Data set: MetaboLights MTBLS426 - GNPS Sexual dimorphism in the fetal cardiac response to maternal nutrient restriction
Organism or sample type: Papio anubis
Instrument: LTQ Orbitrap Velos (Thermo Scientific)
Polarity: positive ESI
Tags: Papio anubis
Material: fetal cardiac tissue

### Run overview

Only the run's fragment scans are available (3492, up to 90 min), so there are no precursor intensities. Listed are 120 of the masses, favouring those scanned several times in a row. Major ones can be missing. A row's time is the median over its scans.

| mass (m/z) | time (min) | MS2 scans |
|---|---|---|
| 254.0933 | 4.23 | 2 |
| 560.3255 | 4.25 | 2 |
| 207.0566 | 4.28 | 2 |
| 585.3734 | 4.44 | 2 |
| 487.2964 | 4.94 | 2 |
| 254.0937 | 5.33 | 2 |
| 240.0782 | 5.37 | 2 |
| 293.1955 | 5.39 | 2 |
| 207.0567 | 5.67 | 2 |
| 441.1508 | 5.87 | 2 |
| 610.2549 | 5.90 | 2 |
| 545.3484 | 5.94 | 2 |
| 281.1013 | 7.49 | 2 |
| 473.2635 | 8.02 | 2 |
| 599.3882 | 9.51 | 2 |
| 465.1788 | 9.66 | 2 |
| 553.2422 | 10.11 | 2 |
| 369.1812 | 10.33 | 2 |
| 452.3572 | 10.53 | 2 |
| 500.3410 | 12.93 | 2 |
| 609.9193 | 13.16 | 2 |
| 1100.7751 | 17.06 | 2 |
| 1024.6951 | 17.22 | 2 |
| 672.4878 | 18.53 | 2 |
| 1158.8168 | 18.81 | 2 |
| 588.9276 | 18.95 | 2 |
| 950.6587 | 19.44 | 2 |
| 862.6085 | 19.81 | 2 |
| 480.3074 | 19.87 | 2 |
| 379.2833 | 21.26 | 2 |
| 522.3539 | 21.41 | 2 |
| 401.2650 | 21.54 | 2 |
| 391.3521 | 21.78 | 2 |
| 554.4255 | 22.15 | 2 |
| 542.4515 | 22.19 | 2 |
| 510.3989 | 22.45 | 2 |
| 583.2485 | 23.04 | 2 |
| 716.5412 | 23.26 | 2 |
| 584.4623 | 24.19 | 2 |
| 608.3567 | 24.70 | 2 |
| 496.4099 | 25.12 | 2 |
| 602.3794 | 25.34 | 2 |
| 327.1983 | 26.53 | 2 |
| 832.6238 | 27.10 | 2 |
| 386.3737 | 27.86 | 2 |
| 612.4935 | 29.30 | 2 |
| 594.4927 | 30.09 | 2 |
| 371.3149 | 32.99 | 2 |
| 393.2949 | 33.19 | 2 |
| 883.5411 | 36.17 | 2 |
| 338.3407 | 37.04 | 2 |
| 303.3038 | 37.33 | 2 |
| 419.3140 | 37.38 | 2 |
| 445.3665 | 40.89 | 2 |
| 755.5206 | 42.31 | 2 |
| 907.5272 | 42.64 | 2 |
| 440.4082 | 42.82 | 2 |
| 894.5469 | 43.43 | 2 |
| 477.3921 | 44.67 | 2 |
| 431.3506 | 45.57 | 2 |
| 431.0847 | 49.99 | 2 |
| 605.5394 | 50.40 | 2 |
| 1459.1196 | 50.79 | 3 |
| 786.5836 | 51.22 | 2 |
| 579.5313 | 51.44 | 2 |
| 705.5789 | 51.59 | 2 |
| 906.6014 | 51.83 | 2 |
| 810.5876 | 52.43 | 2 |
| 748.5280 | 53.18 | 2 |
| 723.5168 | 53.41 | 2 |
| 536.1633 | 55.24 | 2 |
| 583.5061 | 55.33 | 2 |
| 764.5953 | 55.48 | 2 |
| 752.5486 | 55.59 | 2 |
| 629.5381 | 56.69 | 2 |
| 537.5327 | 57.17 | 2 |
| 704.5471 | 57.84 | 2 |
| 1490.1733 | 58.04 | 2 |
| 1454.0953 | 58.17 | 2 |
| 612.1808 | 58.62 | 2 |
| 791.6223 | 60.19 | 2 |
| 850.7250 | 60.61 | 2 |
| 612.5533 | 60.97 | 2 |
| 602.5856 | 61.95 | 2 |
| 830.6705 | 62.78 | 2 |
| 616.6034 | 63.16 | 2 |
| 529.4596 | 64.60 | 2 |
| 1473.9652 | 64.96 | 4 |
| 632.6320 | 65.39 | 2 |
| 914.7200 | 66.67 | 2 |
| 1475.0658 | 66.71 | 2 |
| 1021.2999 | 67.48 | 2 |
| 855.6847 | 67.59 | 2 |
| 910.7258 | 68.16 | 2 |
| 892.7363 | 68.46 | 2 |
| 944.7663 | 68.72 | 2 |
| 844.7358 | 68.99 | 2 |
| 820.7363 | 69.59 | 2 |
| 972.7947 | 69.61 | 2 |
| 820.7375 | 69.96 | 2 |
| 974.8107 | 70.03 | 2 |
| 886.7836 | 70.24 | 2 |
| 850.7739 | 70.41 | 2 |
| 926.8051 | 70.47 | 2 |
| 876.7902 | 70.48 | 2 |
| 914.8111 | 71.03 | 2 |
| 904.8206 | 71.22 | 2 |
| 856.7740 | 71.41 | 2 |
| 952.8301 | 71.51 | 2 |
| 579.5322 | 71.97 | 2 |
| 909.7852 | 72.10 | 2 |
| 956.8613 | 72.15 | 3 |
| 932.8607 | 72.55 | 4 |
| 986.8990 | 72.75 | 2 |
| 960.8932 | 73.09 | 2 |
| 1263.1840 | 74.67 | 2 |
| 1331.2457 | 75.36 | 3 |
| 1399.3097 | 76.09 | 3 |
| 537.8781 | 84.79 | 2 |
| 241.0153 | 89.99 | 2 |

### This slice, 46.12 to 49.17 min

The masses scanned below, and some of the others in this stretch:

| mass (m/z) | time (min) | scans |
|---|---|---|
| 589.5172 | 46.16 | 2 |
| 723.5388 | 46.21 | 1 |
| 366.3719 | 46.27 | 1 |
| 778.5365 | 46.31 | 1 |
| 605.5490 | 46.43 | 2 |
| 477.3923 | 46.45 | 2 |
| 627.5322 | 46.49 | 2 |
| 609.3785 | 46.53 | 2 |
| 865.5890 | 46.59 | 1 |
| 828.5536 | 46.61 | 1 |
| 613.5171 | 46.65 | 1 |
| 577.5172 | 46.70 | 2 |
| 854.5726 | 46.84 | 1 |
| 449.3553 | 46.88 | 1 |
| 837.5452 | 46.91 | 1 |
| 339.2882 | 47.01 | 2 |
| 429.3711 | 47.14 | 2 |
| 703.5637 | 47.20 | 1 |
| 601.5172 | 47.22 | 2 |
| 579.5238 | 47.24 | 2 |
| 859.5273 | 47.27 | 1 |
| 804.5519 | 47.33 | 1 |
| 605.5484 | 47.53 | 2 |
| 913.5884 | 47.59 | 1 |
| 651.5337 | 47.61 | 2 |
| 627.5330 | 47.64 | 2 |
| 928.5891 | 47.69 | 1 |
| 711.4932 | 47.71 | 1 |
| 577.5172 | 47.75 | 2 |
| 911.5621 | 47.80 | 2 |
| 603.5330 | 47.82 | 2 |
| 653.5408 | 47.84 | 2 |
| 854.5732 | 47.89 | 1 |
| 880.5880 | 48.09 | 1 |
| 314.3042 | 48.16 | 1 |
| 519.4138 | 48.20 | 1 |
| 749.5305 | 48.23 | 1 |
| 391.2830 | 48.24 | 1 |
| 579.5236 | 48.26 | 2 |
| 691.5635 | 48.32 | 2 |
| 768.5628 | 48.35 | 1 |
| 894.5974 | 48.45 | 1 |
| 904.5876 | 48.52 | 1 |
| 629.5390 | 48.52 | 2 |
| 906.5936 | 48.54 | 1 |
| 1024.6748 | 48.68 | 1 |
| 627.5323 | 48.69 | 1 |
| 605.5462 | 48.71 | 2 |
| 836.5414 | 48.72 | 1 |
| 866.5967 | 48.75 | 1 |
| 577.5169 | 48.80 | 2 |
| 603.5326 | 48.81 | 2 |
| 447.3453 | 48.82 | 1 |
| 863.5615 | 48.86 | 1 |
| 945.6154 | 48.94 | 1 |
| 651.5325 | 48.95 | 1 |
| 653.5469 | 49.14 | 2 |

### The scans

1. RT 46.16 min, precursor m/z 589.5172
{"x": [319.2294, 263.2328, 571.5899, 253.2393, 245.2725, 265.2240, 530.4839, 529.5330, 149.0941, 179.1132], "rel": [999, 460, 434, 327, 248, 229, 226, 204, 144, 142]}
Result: Tentative composition C38H69O4+. Some main peaks are unassigned, so the spectrum may be mixed.

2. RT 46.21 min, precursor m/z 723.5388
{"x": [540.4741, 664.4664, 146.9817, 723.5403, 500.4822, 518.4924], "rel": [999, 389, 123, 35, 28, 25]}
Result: Lipid SM 34:2;O2 (C39H77N2O6P, [M+Na]+); chains and positions are not fixed. (p = 0.99).
Fragment ions:
146.9817: C2H5NaO4P+
664.4664: C36H68NNaO6P+ (loss of C3H9N)
723.5403: C39H77N2NaO6P+ precursor

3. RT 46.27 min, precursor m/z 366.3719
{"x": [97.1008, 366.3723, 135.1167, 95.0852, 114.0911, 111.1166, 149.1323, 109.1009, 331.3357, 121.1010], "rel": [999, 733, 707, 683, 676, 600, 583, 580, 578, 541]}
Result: Tentatively the lipid FA 24:1 amide (C24H47NO, [M+H]+). (p = 0.53).
Fragment ions:
95.0852: C7H11+
97.1008: C7H13+
109.1009: C8H13+
111.1166: C8H15+
114.0911: C6H12NO+
121.1010: C9H13+
135.1167: C10H15+
149.1323: C11H17+
331.3357: C24H43+ (loss of H2O + NH3)
366.3723: C24H48NO+ precursor

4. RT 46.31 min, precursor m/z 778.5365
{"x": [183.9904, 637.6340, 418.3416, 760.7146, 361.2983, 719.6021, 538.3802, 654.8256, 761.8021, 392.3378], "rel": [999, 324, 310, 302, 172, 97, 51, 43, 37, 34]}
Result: Tentative composition C44H77NO8P+.

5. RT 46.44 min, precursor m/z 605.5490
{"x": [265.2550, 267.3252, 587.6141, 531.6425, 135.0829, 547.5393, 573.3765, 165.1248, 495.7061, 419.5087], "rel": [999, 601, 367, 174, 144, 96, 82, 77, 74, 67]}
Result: Tentative composition C39H73O4+.

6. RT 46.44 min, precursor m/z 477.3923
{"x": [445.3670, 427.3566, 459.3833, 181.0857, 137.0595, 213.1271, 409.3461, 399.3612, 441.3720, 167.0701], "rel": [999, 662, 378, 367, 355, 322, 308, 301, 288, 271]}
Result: Ion formula C30H53O4+; adduct and structure open. (p = 1.00).
Fragment ions:
137.0595: C8H9O2+
167.0701: C9H11O3+
181.0857: C10H13O3+
213.1271: C15H17O+
399.3612: C28H47O+ (loss of C2H6O3)
409.3461: C29H45O+
427.3566: C29H47O2+
441.3720: C30H49O2+ (loss of 2 H2O)
445.3670: C29H49O3+ (loss of CH4O)
459.3833: C30H51O3+ (loss of H2O)

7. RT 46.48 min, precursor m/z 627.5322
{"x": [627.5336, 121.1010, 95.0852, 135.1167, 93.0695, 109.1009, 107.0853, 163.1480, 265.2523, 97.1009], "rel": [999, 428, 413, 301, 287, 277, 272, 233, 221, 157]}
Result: Likely formula C41H72O5 ([M+H-H2O]+, ion C41H71O4+). (p = 0.99). Likely class: Glycerolipids.
Fragment ions:
93.0695: C7H9+
95.0852: C7H11+
97.1009: C7H13+
107.0853: C8H11+
109.1009: C8H13+
121.1010: C9H13+
135.1167: C10H15+
163.1480: C12H19+
265.2523: C18H33O+
627.5336: C41H71O4+ precursor

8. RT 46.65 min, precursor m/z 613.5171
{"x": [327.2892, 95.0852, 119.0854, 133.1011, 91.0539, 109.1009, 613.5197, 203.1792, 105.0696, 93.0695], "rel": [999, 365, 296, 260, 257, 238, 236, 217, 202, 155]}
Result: Tentative composition C40H69O4+.
Fragment ions:
91.0539: C7H7+
93.0695: C7H9+
95.0852: C7H11+
105.0696: C8H9+
109.1009: C8H13+
119.0854: C9H11+
133.1011: C10H13+
203.1792: C15H23+
327.2892: C20H39O3+
613.5197: C40H69O4+ precursor

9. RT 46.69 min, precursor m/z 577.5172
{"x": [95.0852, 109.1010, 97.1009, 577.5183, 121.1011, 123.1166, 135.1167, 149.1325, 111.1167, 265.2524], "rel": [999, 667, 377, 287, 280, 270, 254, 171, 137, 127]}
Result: Ion formula C37H69O4+; adduct and structure open. (p = 1.00). Likely class: Glycerolipids.
Fragment ions:
95.0852: C7H11+
97.1009: C7H13+
109.1010: C8H13+
111.1167: C8H15+
121.1011: C9H13+
123.1166: C9H15+
135.1167: C10H15+
149.1325: C11H17+
265.2524: C18H33O+
577.5183: C37H69O4+ precursor

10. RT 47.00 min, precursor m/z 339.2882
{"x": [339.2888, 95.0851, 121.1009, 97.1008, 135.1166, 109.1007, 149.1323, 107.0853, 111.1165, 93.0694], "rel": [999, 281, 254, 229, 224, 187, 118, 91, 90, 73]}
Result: Ion formula C21H39O3+; adduct and structure open. (p = 1.00).
Fragment ions:
93.0694: C7H9+
95.0851: C7H11+
97.1008: C7H13+
107.0853: C8H11+
109.1007: C8H13+
111.1165: C8H15+
121.1009: C9H13+
135.1166: C10H15+
149.1323: C11H17+
339.2888: C21H39O3+ precursor

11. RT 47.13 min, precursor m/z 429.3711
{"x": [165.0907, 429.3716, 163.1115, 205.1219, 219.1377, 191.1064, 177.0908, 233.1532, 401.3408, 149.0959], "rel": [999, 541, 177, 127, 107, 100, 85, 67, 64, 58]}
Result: Ion formula C29H49O2+; adduct and structure open. (p = 0.97). Likely class: Prenol lipids.
Fragment ions:
149.0959: C10H13O+
163.1115: C11H15O+
165.0907: C10H13O2+
177.0908: C11H13O2+
191.1064: C12H15O2+
205.1219: C13H17O2+
219.1377: C14H19O2+
233.1532: C15H21O2+
401.3408: C27H45O2+ (loss of C2H4)
429.3716: C29H49O2+ precursor

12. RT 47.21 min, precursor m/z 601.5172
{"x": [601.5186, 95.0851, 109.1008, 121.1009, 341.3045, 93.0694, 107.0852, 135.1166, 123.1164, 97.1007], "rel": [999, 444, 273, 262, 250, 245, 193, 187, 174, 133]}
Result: Likely formula C39H70O5 ([M+H-H2O]+, ion C39H69O4+). (p = 0.94). Likely class: Glycerolipids.
Fragment ions:
93.0694: C7H9+
95.0851: C7H11+
97.1007: C7H13+
107.0852: C8H11+
109.1008: C8H13+
121.1009: C9H13+
123.1164: C9H15+
135.1166: C10H15+
341.3045: C21H41O3+
601.5186: C39H69O4+ precursor

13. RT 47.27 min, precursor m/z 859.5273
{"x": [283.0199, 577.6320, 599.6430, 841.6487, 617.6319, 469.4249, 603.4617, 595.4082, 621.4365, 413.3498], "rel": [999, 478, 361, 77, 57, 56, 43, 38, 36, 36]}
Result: Likely the lipid PI 34:1 (C43H81O13P, [M+Na]+). (p = 0.73).
Fragment ions:
469.4249: C29H57O4+

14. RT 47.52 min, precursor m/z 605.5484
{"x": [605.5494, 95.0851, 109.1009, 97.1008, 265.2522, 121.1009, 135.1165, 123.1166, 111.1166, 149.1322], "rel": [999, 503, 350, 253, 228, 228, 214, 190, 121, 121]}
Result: Ion formula C39H73O4+; adduct and structure open. (p = 1.00). Likely class: Glycerolipids.
Fragment ions:
95.0851: C7H11+
97.1008: C7H13+
109.1009: C8H13+
111.1166: C8H15+
121.1009: C9H13+
123.1166: C9H15+
135.1165: C10H15+
149.1322: C11H17+
265.2522: C18H33O+
605.5494: C39H73O4+ precursor

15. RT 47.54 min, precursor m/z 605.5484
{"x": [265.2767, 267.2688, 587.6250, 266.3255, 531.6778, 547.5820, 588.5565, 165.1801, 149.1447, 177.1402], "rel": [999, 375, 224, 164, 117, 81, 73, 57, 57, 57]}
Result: Ion formula C39H73O4+; adduct and structure open. This scan alone may not settle the call. Some main peaks are unassigned, so the spectrum may be mixed.

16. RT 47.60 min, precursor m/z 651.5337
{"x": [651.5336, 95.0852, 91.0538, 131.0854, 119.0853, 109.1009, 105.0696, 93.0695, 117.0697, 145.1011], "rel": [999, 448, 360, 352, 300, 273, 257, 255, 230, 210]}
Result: Likely formula C43H72O5 ([M+H-H2O]+, ion C43H71O4+). (p = 0.95). Likely class: Glycerolipids.
Fragment ions:
91.0538: C7H7+
93.0695: C7H9+
95.0852: C7H11+
105.0696: C8H9+
109.1009: C8H13+
117.0697: C9H9+
119.0853: C9H11+
131.0854: C10H11+
145.1011: C11H13+
651.5336: C43H71O4+ precursor

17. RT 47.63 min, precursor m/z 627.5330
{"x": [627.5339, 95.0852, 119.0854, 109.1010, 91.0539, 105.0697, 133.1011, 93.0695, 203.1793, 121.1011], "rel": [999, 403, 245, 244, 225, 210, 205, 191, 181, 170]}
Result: Likely formula C41H72O5 ([M+H-H2O]+, ion C41H71O4+). (p = 0.96). Likely class: Glycerolipids.
Fragment ions:
91.0539: C7H7+
93.0695: C7H9+
95.0852: C7H11+
105.0697: C8H9+
109.1010: C8H13+
119.0854: C9H11+
121.1011: C9H13+
133.1011: C10H13+
203.1793: C15H23+
627.5339: C41H71O4+ precursor

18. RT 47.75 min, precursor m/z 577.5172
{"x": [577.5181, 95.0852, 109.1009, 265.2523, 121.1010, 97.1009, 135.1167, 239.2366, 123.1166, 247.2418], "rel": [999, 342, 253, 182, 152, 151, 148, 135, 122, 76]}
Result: Ion formula C37H69O4+; adduct and structure open. (p = 1.00). Likely class: Glycerolipids.
Fragment ions:
95.0852: C7H11+
97.1009: C7H13+
109.1009: C8H13+
121.1010: C9H13+
123.1166: C9H15+
135.1167: C10H15+
239.2366: C16H31O+
247.2418: C18H31+
265.2523: C18H33O+
577.5181: C37H69O4+ precursor

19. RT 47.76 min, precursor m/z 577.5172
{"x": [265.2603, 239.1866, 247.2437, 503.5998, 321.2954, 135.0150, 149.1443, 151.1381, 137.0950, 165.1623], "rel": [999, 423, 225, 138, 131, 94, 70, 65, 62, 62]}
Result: Tentative composition C37H69O4+. Some main peaks are unassigned, so the spectrum may be mixed.

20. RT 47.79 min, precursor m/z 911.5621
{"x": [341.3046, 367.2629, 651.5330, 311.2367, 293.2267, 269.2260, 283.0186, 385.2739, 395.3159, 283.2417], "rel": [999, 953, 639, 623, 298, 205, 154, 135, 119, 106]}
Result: Likely formula C49H83O13P ([M+H]+, ion C49H84O13P+). (p = 0.94). Likely class: Glycerophospholipids.
Fragment ions:
269.2260: C20H29+
283.2417: C21H31+
293.2267: C22H29+
311.2367: C22H31O+
341.3046: C21H41O3+
367.2629: C25H35O2+
385.2739: C25H37O3+
395.3159: C24H43O4+

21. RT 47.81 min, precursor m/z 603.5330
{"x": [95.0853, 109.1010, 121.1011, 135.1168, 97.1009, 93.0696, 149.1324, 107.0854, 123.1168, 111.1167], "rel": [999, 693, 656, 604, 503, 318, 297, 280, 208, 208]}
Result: Likely formula C39H72O5 ([M+H-H2O]+, ion C39H71O4+). (p = 0.96). Likely class: Glycerolipids.
Fragment ions:
93.0696: C7H9+
95.0853: C7H11+
97.1009: C7H13+
107.0854: C8H11+
109.1010: C8H13+
111.1167: C8H15+
121.1011: C9H13+
123.1168: C9H15+
135.1168: C10H15+
149.1324: C11H17+

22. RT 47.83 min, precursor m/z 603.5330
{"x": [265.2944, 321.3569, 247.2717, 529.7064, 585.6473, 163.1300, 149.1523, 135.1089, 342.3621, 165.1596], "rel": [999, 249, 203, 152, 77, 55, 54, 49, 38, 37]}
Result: Tentative composition C39H71O4+. Some main peaks are unassigned, so the spectrum may be mixed.

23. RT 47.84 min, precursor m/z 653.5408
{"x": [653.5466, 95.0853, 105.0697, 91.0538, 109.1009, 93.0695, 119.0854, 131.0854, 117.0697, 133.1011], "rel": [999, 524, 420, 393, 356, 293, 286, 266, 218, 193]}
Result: Low-mass fragments fit 133.1011 C10H13+, 131.0854 C10H11+, 119.0854 C9H11+, 117.0697 C9H9+, 109.1009 C8H13+, 105.0697 C8H9+, 95.0853 C7H11+, 93.0695 C7H9+, 91.0538 C7H7+. Formula: undetermined. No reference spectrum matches.

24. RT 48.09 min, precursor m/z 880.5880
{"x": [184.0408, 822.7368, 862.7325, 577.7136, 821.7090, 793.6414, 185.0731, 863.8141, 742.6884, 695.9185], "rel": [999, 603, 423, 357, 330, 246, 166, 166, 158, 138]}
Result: Tentative composition C45H87NO13P+. Some main peaks are unassigned, so the spectrum may be mixed.

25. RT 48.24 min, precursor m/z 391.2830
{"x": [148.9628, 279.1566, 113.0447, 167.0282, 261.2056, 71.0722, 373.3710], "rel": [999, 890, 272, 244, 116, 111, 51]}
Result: Likely formula C24H38O4 ([M+H]+, ion C24H39O4+). Some main peaks are unassigned, so the spectrum may be mixed.

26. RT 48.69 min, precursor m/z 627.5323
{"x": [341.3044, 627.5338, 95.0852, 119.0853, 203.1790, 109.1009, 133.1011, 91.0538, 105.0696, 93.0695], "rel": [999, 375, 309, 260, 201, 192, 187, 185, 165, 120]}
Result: Likely formula C41H72O5 ([M+H-H2O]+, ion C41H71O4+). (p = 0.95). Likely class: Glycerolipids.
Fragment ions:
91.0538: C7H7+
93.0695: C7H9+
95.0852: C7H11+
105.0696: C8H9+
109.1009: C8H13+
119.0853: C9H11+
133.1011: C10H13+
203.1790: C15H23+
341.3044: C21H41O3+
627.5338: C41H71O4+ precursor

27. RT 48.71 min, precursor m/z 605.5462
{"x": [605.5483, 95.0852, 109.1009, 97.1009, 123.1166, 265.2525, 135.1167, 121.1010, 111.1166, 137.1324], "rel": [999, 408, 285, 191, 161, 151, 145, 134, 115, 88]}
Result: Likely formula C39H74O5 ([M+H-H2O]+, ion C39H73O4+). (p = 0.93). Likely class: Glycerolipids.
Fragment ions:
95.0852: C7H11+
97.1009: C7H13+
109.1009: C8H13+
111.1166: C8H15+
121.1010: C9H13+
123.1166: C9H15+
135.1167: C10H15+
137.1324: C10H17+
265.2525: C18H33O+
605.5483: C39H73O4+ precursor

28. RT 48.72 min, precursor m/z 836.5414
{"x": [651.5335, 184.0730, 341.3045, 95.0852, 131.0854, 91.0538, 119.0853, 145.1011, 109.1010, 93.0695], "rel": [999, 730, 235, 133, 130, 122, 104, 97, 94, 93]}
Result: Lipid: PS 40:6 (C46H78NO10P, [M+H]+).
Fragment ions:
91.0538: C7H7+
93.0695: C7H9+
95.0852: C7H11+
109.1010: C8H13+
119.0853: C9H11+
131.0854: C10H11+
145.1011: C11H13+
341.3045: C21H41O3+

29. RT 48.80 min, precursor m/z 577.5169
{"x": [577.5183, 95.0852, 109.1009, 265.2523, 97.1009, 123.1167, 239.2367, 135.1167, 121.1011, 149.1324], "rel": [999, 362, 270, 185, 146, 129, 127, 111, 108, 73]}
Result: Ion formula C37H69O4+; adduct and structure open. (p = 1.00). Likely class: Glycerolipids.
Fragment ions:
95.0852: C7H11+
97.1009: C7H13+
109.1009: C8H13+
121.1011: C9H13+
123.1167: C9H15+
135.1167: C10H15+
149.1324: C11H17+
239.2367: C16H31O+
265.2523: C18H33O+
577.5183: C37H69O4+ precursor

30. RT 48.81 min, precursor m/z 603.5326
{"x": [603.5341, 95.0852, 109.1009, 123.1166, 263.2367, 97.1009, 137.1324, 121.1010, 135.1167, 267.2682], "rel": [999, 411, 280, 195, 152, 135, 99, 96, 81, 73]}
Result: Likely formula C39H72O5 ([M+H-H2O]+, ion C39H71O4+). (p = 0.92). Likely class: Glycerolipids.
Fragment ions:
95.0852: C7H11+
97.1009: C7H13+
109.1009: C8H13+
121.1010: C9H13+
123.1166: C9H15+
135.1167: C10H15+
137.1324: C10H17+
263.2367: C18H31O+
267.2682: C18H35O+
603.5341: C39H71O4+ precursor

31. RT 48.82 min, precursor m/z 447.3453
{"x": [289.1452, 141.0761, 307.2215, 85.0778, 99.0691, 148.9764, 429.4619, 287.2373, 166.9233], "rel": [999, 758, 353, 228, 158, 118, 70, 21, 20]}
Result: Tentative composition C28H47O4+. Some main peaks are unassigned, so the spectrum may be mixed.

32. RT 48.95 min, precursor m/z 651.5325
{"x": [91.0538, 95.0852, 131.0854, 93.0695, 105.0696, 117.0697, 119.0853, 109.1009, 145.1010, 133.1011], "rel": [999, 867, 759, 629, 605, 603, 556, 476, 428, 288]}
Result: Likely formula C43H72O5 ([M+H-H2O]+, ion C43H71O4+). (p = 0.95). Likely class: Glycerolipids.
Fragment ions:
91.0538: C7H7+
93.0695: C7H9+
95.0852: C7H11+
105.0696: C8H9+
109.1009: C8H13+
117.0697: C9H9+
119.0853: C9H11+
131.0854: C10H11+
133.1011: C10H13+
145.1010: C11H13+

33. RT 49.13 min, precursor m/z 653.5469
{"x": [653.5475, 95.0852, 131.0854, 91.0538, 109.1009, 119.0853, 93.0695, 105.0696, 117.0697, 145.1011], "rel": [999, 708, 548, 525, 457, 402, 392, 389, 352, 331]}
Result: Ion formula C43H73O4+; adduct and structure open. (p = 0.98). Likely class: Glycerolipids.
Fragment ions:
91.0538: C7H7+
93.0695: C7H9+
95.0852: C7H11+
105.0696: C8H9+
109.1009: C8H13+
117.0697: C9H9+
119.0853: C9H11+
131.0854: C10H11+
145.1011: C11H13+
653.5475: C43H73O4+ precursor

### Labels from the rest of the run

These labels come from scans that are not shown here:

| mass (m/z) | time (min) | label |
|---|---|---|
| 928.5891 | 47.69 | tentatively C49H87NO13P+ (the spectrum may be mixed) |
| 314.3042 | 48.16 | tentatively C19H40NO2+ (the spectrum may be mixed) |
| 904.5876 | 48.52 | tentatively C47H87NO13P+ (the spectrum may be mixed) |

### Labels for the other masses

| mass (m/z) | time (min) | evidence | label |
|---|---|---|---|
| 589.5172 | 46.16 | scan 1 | tentatively C38H69O4+ (the spectrum may be mixed) |
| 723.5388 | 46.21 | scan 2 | SM 34:2;O2, C39H77N2O6P [M+Na]+ |
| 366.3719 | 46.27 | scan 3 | tentatively FA 24:1 amide, C24H47NO [M+H]+, usually a lab contaminant |
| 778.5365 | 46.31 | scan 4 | tentatively C44H77NO8P+ |
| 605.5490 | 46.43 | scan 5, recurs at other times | tentatively C39H73O4+ (perhaps background, or a peak's tail) |
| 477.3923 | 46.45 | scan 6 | C30H53O4+ |
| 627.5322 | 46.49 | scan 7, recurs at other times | probably C41H72O5 [M+H-H2O]+ (perhaps background, or a peak's tail) |
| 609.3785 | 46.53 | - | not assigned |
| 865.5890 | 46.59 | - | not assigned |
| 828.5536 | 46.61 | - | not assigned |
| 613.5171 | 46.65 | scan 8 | tentatively C40H69O4+ |
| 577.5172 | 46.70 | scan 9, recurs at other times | C37H69O4+ (perhaps background, or a peak's tail) |
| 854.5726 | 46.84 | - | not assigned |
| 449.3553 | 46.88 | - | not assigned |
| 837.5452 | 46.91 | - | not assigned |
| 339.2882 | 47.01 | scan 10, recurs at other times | C21H39O3+ (perhaps background, or a peak's tail) |
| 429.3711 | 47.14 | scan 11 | C29H49O2+ |
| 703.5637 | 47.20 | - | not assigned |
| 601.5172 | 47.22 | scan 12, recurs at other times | probably C39H70O5 [M+H-H2O]+ (perhaps background, or a peak's tail) |
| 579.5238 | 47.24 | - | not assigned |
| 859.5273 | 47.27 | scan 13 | likely PI 34:1, C43H81O13P [M+Na]+ |
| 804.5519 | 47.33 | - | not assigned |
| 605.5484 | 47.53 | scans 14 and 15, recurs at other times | C39H73O4+ (perhaps background, or a peak's tail) |
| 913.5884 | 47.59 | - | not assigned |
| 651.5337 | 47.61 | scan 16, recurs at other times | probably C43H72O5 [M+H-H2O]+ (perhaps background, or a peak's tail) |
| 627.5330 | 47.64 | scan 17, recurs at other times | probably C41H72O5 [M+H-H2O]+ (perhaps background, or a peak's tail) |
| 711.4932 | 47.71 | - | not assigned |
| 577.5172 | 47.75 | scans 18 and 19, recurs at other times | C37H69O4+ (perhaps background, or a peak's tail) |
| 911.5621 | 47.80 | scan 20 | probably C49H83O13P [M+H]+ |
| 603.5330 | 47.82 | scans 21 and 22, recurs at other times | probably C39H72O5 [M+H-H2O]+ (perhaps background, or a peak's tail) |
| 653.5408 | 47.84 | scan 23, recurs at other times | not assigned (perhaps background, or a peak's tail) |
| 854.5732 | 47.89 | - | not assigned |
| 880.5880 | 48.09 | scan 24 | tentatively C45H87NO13P+ (the spectrum may be mixed) |
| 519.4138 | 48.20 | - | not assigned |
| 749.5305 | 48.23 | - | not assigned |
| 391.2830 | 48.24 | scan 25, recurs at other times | probably C24H38O4 [M+H]+ (the spectrum may be mixed) (perhaps background, or a peak's tail) |
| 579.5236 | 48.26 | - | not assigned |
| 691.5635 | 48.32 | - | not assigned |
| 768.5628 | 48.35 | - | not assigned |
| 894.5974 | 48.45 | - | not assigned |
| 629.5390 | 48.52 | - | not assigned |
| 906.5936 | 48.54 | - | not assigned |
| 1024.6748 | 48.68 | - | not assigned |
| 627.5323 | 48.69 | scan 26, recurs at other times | probably C41H72O5 [M+H-H2O]+ (perhaps background, or a peak's tail) |
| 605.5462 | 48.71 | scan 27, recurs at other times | probably C39H74O5 [M+H-H2O]+ (perhaps background, or a peak's tail) |
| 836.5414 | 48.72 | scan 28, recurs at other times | PS 40:6, C46H78NO10P [M+H]+ (perhaps background, or a peak's tail) |
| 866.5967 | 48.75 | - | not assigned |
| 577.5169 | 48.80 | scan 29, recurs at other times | C37H69O4+ (perhaps background, or a peak's tail) |
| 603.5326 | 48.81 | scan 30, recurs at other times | probably C39H72O5 [M+H-H2O]+ (perhaps background, or a peak's tail) |
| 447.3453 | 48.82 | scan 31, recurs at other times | tentatively C28H47O4+ (the spectrum may be mixed) (perhaps background, or a peak's tail) |
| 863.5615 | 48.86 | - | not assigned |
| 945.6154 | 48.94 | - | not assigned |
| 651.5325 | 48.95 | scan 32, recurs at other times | probably C43H72O5 [M+H-H2O]+ (perhaps background, or a peak's tail) |
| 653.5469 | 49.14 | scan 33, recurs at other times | C43H73O4+ (perhaps background, or a peak's tail) |